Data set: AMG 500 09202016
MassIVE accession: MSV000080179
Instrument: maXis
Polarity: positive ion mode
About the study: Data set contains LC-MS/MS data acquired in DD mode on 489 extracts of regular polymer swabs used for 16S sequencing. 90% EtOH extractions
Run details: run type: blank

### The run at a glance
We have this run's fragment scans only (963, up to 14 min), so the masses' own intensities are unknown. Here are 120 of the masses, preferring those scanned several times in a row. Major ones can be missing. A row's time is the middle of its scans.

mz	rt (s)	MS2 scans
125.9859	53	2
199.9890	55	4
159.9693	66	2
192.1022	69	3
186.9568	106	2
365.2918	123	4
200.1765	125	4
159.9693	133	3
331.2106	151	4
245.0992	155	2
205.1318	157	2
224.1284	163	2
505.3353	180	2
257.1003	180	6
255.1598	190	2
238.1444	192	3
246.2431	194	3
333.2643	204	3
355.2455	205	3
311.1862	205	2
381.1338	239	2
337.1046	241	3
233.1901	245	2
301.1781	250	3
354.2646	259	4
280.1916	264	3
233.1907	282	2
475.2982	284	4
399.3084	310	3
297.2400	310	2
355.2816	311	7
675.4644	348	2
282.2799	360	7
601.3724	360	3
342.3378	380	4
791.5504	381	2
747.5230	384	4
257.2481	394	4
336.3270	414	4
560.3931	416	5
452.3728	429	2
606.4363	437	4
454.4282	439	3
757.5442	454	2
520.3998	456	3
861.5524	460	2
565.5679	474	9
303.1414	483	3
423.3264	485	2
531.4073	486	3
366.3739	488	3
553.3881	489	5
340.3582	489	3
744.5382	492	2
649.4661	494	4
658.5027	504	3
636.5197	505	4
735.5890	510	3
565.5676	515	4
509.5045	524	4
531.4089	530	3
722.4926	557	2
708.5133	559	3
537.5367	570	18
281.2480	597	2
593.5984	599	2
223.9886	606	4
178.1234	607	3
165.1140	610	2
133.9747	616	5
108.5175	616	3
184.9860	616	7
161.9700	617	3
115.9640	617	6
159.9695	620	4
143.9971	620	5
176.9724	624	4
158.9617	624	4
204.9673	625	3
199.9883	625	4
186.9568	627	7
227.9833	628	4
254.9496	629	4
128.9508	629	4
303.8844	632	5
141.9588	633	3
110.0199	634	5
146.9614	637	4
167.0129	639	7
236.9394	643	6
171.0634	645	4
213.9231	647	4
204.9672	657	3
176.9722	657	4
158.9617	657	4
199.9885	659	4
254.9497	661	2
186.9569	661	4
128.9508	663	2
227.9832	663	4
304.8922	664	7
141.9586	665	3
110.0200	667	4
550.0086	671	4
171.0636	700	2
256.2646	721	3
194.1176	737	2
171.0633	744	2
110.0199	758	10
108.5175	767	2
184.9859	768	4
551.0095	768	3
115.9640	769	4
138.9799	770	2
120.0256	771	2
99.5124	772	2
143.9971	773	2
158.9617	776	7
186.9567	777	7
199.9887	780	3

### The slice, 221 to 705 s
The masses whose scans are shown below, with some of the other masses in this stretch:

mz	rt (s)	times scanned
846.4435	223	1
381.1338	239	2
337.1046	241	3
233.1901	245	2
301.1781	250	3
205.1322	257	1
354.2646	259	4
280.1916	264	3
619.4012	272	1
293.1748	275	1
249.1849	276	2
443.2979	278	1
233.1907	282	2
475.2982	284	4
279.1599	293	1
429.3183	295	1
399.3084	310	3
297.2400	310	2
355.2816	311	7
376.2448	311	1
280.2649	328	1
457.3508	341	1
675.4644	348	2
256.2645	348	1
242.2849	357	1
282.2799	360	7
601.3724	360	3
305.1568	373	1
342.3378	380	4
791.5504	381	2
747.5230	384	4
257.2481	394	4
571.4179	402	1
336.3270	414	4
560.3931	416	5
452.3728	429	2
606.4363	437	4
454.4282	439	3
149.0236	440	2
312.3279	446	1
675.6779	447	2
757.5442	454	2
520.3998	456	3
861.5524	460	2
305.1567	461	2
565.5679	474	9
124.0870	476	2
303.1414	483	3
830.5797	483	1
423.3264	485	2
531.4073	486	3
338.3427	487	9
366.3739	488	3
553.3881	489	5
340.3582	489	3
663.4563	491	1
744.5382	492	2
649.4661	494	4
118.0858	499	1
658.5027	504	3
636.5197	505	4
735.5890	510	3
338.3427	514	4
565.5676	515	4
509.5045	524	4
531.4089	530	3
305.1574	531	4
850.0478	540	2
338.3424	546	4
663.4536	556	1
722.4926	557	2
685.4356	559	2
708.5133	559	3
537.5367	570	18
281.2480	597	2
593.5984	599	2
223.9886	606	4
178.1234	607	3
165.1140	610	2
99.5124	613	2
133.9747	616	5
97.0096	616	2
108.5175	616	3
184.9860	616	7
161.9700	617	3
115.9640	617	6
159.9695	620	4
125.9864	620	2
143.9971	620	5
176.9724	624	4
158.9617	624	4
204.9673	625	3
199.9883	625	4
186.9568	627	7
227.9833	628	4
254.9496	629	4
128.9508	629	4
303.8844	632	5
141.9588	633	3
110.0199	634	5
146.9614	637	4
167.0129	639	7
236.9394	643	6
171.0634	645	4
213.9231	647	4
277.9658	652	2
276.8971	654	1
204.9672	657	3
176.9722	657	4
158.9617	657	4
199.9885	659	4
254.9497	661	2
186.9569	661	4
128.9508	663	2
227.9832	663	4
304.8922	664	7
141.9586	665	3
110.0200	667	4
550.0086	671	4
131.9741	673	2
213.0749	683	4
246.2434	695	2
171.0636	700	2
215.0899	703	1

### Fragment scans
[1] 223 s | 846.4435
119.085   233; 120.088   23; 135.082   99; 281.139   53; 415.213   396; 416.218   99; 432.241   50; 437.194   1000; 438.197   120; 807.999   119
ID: Best ion formula, uncertain: C48H64NO12+. This ion alone may not settle the call. Confidence 0.71.

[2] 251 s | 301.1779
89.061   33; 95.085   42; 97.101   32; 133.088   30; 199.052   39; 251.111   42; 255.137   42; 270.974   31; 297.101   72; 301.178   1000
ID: Best ion formula, uncertain: C17H26NaO3+. This ion alone may not settle the call.

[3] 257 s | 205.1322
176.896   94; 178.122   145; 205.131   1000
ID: Best ion formula, uncertain: C10H18N2NaO+. This ion alone may not settle the call.

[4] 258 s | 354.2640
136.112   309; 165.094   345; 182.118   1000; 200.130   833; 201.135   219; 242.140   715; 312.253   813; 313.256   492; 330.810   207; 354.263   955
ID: Mass differences fit C2H2O to 312.253. Composition C20H36NO4+; not identified further.

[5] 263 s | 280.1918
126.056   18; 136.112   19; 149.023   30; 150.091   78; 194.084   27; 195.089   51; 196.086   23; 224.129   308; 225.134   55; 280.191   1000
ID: Mass differences fit C4H8 to 224.129. C16H26NO3+; most likely C16H25NO3 as [M+H]+. No structure assigned. This scan alone may not settle the call. Confidence 0.78.

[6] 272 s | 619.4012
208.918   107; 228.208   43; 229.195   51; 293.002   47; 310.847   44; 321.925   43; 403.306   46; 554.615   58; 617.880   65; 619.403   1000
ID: Best ion formula, uncertain: C30H60NaO11+. This ion alone may not settle the call.

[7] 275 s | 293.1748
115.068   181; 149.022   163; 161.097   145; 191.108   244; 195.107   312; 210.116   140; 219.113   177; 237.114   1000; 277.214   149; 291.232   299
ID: Best ion formula, uncertain: C17H25O4+. This scan alone may not settle the call.

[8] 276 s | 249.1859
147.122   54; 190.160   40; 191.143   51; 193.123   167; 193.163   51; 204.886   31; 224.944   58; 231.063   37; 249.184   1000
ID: Mass differences fit C4H8 to 193.123. Best ion formula, uncertain: C16H25O2+. This scan alone may not settle the call.

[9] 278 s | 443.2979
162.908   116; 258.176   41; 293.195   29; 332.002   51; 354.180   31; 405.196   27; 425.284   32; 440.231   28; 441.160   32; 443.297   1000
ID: Best ion formula, uncertain: C22H44NaO7+. This ion alone may not settle the call.

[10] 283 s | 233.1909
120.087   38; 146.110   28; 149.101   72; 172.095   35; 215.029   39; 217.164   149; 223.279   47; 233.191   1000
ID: Composition C16H25O+; not identified further. This scan alone may not settle the call.

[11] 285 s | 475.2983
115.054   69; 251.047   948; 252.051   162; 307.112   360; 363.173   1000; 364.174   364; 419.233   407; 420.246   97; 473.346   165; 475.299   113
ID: Mass differences fit C4H8 to 419.233. C28H44O4P+; most likely C28H43O4P as [M+H]+. No structure assigned. Confidence 0.87.

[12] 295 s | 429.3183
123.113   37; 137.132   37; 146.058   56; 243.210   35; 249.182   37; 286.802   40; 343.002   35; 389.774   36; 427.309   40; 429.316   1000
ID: Best ion formula, uncertain: C22H46NaO6+. This scan alone may not settle the call.

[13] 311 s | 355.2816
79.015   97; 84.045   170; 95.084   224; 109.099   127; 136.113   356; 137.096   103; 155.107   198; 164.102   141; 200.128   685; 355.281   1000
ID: Best ion formula, uncertain: C21H39O4+. This scan alone may not settle the call.

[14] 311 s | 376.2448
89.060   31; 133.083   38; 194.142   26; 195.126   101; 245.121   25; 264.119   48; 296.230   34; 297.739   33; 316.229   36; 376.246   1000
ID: Best ion formula, uncertain: C20H35NNaO4+. This ion alone may not settle the call.

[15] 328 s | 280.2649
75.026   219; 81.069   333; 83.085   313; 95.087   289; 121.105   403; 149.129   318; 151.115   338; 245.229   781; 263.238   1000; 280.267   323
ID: Mass differences fit NH3 to 263.238. Composition C18H34NO+; not identified further. This scan alone may not settle the call.

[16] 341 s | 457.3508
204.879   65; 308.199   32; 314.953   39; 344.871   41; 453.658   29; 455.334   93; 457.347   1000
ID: Best ion formula, uncertain: C24H50NaO6+. This ion alone may not settle the call.

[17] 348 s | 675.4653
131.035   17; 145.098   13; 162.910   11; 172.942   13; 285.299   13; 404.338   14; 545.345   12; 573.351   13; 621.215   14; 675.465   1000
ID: Composition C34H68NaO11+; not identified further. This ion alone may not settle the call.

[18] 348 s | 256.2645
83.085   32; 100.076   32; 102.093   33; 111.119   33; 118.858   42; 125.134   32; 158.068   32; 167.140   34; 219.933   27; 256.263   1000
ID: Composition C16H34NO+; not identified further. This scan alone may not settle the call.

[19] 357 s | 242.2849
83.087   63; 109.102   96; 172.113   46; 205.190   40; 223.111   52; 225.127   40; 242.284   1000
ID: Best ion formula, uncertain: C16H36N+.

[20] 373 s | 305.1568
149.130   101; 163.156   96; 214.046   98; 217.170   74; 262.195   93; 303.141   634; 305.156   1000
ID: Tentative formulas, best first: C12H26NaO7+, score 0.09. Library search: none.

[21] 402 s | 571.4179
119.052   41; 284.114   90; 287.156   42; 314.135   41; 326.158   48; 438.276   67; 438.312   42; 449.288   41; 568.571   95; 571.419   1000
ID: Composition C30H60NaO8+; not identified further. This ion alone may not settle the call.

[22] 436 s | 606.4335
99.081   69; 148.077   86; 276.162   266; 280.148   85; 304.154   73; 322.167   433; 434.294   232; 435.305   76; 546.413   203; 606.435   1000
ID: Mass differences fit C2H4O2 to 546.413. Formula: undetermined. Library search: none.

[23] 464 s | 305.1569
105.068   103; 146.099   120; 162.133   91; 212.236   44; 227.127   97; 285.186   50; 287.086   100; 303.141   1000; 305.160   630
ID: Tentative formulas, best first: C12H26NaO7+, score 0.14. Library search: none.

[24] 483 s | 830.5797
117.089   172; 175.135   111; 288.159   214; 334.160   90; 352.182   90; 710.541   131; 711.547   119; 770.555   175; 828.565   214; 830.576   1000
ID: Mass differences fit C2H4O2 to 770.555. Formula: undetermined. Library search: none.

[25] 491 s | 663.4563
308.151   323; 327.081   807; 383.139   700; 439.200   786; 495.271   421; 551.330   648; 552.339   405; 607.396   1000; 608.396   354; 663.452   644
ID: Mass differences fit C4H8 to 607.396. Composition C42H64O4P+; not identified further.

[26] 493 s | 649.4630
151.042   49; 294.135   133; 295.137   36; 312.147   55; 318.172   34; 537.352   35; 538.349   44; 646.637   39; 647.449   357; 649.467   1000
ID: Formula: undetermined. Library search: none.

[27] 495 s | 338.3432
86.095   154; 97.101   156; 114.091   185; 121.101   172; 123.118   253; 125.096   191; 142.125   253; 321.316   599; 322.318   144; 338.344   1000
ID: Mass differences fit NH3 to 321.316. A weak lead: FA 22:1 amide, C22H43NO, [M+H]+.

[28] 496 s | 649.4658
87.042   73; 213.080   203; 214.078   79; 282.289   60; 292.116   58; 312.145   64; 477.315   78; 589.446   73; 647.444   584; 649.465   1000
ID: Mass differences fit C2H4O2 to 589.446. Formula: undetermined. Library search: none.

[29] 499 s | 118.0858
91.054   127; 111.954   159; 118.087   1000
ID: Best ion formula, uncertain: C5H12NO2+. May be an in-source fragment.

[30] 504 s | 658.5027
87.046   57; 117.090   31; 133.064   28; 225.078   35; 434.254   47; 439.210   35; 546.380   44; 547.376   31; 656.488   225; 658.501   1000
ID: Tentative formulas, best first: C40H68NO6+, score 0.35. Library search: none.

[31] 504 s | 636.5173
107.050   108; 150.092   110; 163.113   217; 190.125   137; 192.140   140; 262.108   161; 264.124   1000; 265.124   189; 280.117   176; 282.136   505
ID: Formula: undetermined. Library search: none.

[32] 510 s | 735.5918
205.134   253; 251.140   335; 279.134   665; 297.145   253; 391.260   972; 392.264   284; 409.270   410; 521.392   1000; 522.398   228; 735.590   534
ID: C43H79N2O7+; most likely C43H78N2O7 as [M+H]+. No structure assigned. Confidence 0.78.

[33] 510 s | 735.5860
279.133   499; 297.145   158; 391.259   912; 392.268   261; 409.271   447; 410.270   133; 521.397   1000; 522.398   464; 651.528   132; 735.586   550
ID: C43H79N2O7+; most likely C43H78N2O7 as [M+H]+. No structure assigned. Confidence 0.77.

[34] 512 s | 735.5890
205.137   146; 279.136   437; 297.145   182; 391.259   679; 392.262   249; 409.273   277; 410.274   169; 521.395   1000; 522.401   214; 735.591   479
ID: C43H79N2O7+; most likely C43H78N2O7 as [M+H]+. No structure assigned. Confidence 0.77.

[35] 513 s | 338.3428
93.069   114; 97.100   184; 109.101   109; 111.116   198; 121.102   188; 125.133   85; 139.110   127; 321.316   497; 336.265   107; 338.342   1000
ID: Mass differences fit NH3 to 321.316. C22H44NO+; most likely C22H43NO as [M+H]+. No structure assigned.

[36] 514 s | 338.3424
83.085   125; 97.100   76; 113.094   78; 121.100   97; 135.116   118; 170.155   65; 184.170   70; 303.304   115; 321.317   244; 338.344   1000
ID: Mass differences fit H2O + NH3 to 303.304. Composition C22H44NO+; not identified further.

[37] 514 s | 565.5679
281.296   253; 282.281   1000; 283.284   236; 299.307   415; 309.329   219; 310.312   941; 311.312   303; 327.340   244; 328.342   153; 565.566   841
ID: Best ion formula, uncertain: C36H73N2O2+. This scan alone may not settle the call.

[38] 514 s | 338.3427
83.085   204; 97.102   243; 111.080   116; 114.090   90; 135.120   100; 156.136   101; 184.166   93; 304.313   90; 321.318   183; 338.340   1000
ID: Probably FA 22:1 amide, C22H43NO, as [M+H]+.

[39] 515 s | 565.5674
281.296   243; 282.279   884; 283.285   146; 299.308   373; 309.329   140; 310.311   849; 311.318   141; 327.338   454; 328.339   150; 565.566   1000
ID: Likely N-[2-(hexadecanoylamino)ethyl]octadecanamide, CCCCCCCCCCCCCCCCCC(=O)NCCNC(=O)CCCCCCCCCCCCCCC or a close isomer (C36H72N2O2, [M+H]+). Confidence 0.71.

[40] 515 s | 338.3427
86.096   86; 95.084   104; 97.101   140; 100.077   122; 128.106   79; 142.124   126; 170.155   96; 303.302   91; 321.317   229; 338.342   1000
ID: Mass differences fit NH3 to 321.317. Composition C22H44NO+; not identified further. This scan alone may not settle the call.

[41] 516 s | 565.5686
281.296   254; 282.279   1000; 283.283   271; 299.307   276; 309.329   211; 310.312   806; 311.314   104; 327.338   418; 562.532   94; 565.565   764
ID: Best ion formula, uncertain: C36H73N2O2+. This scan alone may not settle the call. Confidence 0.61.
Possible structures for C36H72N2O2 [M+H]+ (probability):
  N-[2-(hexadecanoylamino)ethyl]octadecanamide, CCCCCCCCCCCCCCCCCC(=O)NCCNC(=O)CCCCCCCCCCCCCCC (0.11)
  N-[4-(hexadecanoylamino)butyl]hexadecanamide, CCCCCCCCCCCCCCCC(=O)NCCCCNC(=O)CCCCCCCCCCCCCCC (0.08)
  not listed (0.81)

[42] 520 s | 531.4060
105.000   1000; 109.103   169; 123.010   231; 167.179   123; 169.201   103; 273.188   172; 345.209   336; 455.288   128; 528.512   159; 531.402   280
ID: C30H59O5S+; most likely C30H58O5S as [M+H]+. No structure assigned. Confidence 0.95. Likely class: Carboxylic acids and derivatives.
Possible structures for C30H58O5S [M+H]+ (probability):
  Didodecyl 3,3'-sulphinylbispropionate, CCCCCCCCCCCCOC(=O)CC[S+]([O-])CCC(=O)OCCCCCCCCCCCC (0.17)
  CCCCCCCCCCCCOC(=O)CCSCCC(=O)OCCCCCCC(O)CCCCC (0.12)
  not listed (0.71)

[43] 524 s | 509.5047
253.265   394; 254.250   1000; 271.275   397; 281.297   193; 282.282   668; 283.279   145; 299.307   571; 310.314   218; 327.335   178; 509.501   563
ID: Composition C32H65N2O2+; not identified further. This scan alone may not settle the call.

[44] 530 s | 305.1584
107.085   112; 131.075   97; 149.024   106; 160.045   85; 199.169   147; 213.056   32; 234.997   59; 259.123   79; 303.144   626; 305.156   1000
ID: Tentative formulas, best first: C14H25O7+, score 0.37. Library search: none.

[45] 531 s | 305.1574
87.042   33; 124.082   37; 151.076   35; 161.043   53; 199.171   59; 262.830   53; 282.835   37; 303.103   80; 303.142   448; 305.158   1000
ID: Tentative formulas, best first: C14H25O7+, score 0.10. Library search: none.

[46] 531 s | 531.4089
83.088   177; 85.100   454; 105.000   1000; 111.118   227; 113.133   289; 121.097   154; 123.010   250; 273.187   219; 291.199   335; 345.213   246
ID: Formula: undetermined. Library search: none.

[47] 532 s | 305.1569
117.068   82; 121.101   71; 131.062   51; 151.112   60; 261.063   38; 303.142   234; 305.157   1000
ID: Tentative formulas, best first: C12H26NaO7+, score 0.21. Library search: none.

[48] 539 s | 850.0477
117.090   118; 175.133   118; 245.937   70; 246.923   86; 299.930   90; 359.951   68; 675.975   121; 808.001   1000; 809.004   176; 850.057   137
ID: Mass differences fit C3H6 to 808.001. Formula: undetermined. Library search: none.

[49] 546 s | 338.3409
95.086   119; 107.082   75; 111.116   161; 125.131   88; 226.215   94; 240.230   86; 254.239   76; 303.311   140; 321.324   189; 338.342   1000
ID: Composition C22H44NO+; not identified further. This scan alone may not settle the call.

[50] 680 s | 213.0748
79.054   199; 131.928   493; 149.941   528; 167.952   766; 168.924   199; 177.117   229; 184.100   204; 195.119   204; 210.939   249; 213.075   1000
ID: Formula: undetermined. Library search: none.

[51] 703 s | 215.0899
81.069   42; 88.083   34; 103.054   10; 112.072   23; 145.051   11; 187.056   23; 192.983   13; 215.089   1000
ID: Formula: undetermined. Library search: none.

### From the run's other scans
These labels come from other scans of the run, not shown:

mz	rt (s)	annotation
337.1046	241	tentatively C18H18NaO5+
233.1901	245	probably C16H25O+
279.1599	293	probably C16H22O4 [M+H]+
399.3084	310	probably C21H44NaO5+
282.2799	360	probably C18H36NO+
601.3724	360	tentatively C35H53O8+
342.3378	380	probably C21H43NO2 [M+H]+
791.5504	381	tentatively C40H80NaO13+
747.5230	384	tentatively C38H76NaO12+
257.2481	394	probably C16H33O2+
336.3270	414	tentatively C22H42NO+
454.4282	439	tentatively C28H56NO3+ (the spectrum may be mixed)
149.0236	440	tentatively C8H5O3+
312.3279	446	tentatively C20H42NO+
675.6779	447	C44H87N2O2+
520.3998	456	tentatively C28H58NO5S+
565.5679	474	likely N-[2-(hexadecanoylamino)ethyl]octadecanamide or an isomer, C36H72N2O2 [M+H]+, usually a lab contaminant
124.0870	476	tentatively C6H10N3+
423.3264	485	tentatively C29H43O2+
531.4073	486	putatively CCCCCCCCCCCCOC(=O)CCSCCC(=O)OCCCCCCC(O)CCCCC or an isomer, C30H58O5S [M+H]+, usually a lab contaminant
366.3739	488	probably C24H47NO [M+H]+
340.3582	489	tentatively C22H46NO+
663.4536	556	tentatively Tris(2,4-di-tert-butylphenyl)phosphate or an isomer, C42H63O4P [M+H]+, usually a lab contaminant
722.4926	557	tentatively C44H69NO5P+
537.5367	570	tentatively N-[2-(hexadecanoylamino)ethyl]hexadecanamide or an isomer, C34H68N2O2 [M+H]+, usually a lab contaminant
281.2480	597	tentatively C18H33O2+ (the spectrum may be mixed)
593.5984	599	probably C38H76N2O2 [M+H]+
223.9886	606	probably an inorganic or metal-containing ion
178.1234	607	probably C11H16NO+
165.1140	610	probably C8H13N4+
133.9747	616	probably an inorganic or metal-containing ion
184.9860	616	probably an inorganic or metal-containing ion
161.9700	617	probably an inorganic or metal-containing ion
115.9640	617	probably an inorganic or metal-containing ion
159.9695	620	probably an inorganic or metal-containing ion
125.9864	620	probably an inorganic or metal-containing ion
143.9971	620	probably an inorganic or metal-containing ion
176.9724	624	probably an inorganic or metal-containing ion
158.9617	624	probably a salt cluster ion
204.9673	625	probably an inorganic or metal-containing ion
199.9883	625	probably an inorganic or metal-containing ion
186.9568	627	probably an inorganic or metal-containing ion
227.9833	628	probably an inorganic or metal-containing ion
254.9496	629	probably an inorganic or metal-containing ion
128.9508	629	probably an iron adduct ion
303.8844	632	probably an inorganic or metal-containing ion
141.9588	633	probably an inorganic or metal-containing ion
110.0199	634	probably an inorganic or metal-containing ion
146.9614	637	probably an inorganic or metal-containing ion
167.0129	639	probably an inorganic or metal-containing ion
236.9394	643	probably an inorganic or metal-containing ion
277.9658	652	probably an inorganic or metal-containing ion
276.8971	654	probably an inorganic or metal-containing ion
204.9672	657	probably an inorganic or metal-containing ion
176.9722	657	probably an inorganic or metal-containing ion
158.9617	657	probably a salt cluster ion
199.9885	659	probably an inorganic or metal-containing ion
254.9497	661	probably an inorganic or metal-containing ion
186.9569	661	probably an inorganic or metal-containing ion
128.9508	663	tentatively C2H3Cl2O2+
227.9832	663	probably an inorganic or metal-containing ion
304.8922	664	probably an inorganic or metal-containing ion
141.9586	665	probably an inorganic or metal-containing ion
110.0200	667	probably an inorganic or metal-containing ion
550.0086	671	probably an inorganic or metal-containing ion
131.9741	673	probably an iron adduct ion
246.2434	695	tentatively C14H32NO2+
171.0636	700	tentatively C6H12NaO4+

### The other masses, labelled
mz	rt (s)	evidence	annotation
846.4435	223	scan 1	tentatively C48H64NO12+
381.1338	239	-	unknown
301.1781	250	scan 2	tentatively C17H26NaO3+
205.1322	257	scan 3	tentatively C10H18N2NaO+
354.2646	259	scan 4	probably C20H36NO4+
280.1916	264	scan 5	probably C16H25NO3 [M+H]+
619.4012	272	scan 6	tentatively C30H60NaO11+
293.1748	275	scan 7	tentatively C17H25O4+
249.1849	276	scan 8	tentatively C16H25O2+
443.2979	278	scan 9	tentatively C22H44NaO7+
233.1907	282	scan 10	probably C16H25O+
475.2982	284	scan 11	probably C28H43O4P [M+H]+
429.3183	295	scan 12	tentatively C22H46NaO6+
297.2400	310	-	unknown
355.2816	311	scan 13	tentatively C21H39O4+
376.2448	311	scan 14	tentatively C20H35NNaO4+
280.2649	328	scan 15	probably C18H34NO+
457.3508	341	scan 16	tentatively C24H50NaO6+
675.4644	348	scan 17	probably C34H68NaO11+
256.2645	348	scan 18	probably C16H34NO+
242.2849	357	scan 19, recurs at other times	tentatively C16H36N+ (perhaps background, or a peak's tail)
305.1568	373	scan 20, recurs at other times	unknown (perhaps background, or a peak's tail)
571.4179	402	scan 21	probably C30H60NaO8+
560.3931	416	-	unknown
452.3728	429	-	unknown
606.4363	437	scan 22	unknown
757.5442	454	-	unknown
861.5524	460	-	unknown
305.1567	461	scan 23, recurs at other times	unknown (perhaps background, or a peak's tail)
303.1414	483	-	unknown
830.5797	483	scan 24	unknown
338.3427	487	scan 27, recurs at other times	tentatively FA 22:1 amide, C22H43NO [M+H]+, usually a lab contaminant (perhaps background, or a peak's tail)
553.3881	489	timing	probably [M+Na]+ of the molecule that gives 531.4073 (putatively CCCCCCCCCCCCOC(=O)CCSCCC(=O)OCCCCCCC(O)CCCCC or an isomer), usually a lab contaminant
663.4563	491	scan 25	probably C42H64O4P+
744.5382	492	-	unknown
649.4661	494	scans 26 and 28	unknown
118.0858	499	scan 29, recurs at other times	tentatively C5H12NO2+ (perhaps background, or a peak's tail)
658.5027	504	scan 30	unknown
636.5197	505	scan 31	unknown
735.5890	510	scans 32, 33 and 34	probably C43H78N2O7 [M+H]+
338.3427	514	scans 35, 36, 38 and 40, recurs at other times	likely FA 22:1 amide, C22H43NO [M+H]+, usually a lab contaminant (perhaps background, or a peak's tail)
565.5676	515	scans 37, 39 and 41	likely N-[2-(hexadecanoylamino)ethyl]octadecanamide or an isomer, C36H72N2O2 [M+H]+, usually a lab contaminant
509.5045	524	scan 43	probably C32H65N2O2+
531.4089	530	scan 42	probably C30H58O5S [M+H]+
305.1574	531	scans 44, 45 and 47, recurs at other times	unknown (perhaps background, or a peak's tail)
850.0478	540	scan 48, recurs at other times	unknown (perhaps background, or a peak's tail)
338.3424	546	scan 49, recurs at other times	probably C22H44NO+ (perhaps background, or a peak's tail)
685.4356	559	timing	probably [M+Na]+ of the molecule that gives 663.4536 (tentatively Tris(2,4-di-tert-butylphenyl)phosphate or an isomer), usually a lab contaminant
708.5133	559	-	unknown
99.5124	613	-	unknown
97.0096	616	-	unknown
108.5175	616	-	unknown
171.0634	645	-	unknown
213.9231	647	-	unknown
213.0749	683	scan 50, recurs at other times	unknown (perhaps background, or a peak's tail)
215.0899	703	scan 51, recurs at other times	unknown (perhaps background, or a peak's tail)

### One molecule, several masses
- At 486 s, 2 masses probably come from one molecule, putatively CCCCCCCCCCCCOC(=O)CCSCCC(=O)OCCCCCCC(O)CCCCC or an isomer (C30H58O5S), usually a lab contaminant: 531.4073 [M+H]+ and 553.3881 [M+Na]+.
- At 556 s, 2 masses probably come from one molecule, tentatively Tris(2,4-di-tert-butylphenyl)phosphate or an isomer (C42H63O4P), usually a lab contaminant: 663.4536 [M+H]+ and 685.4356 [M+Na]+.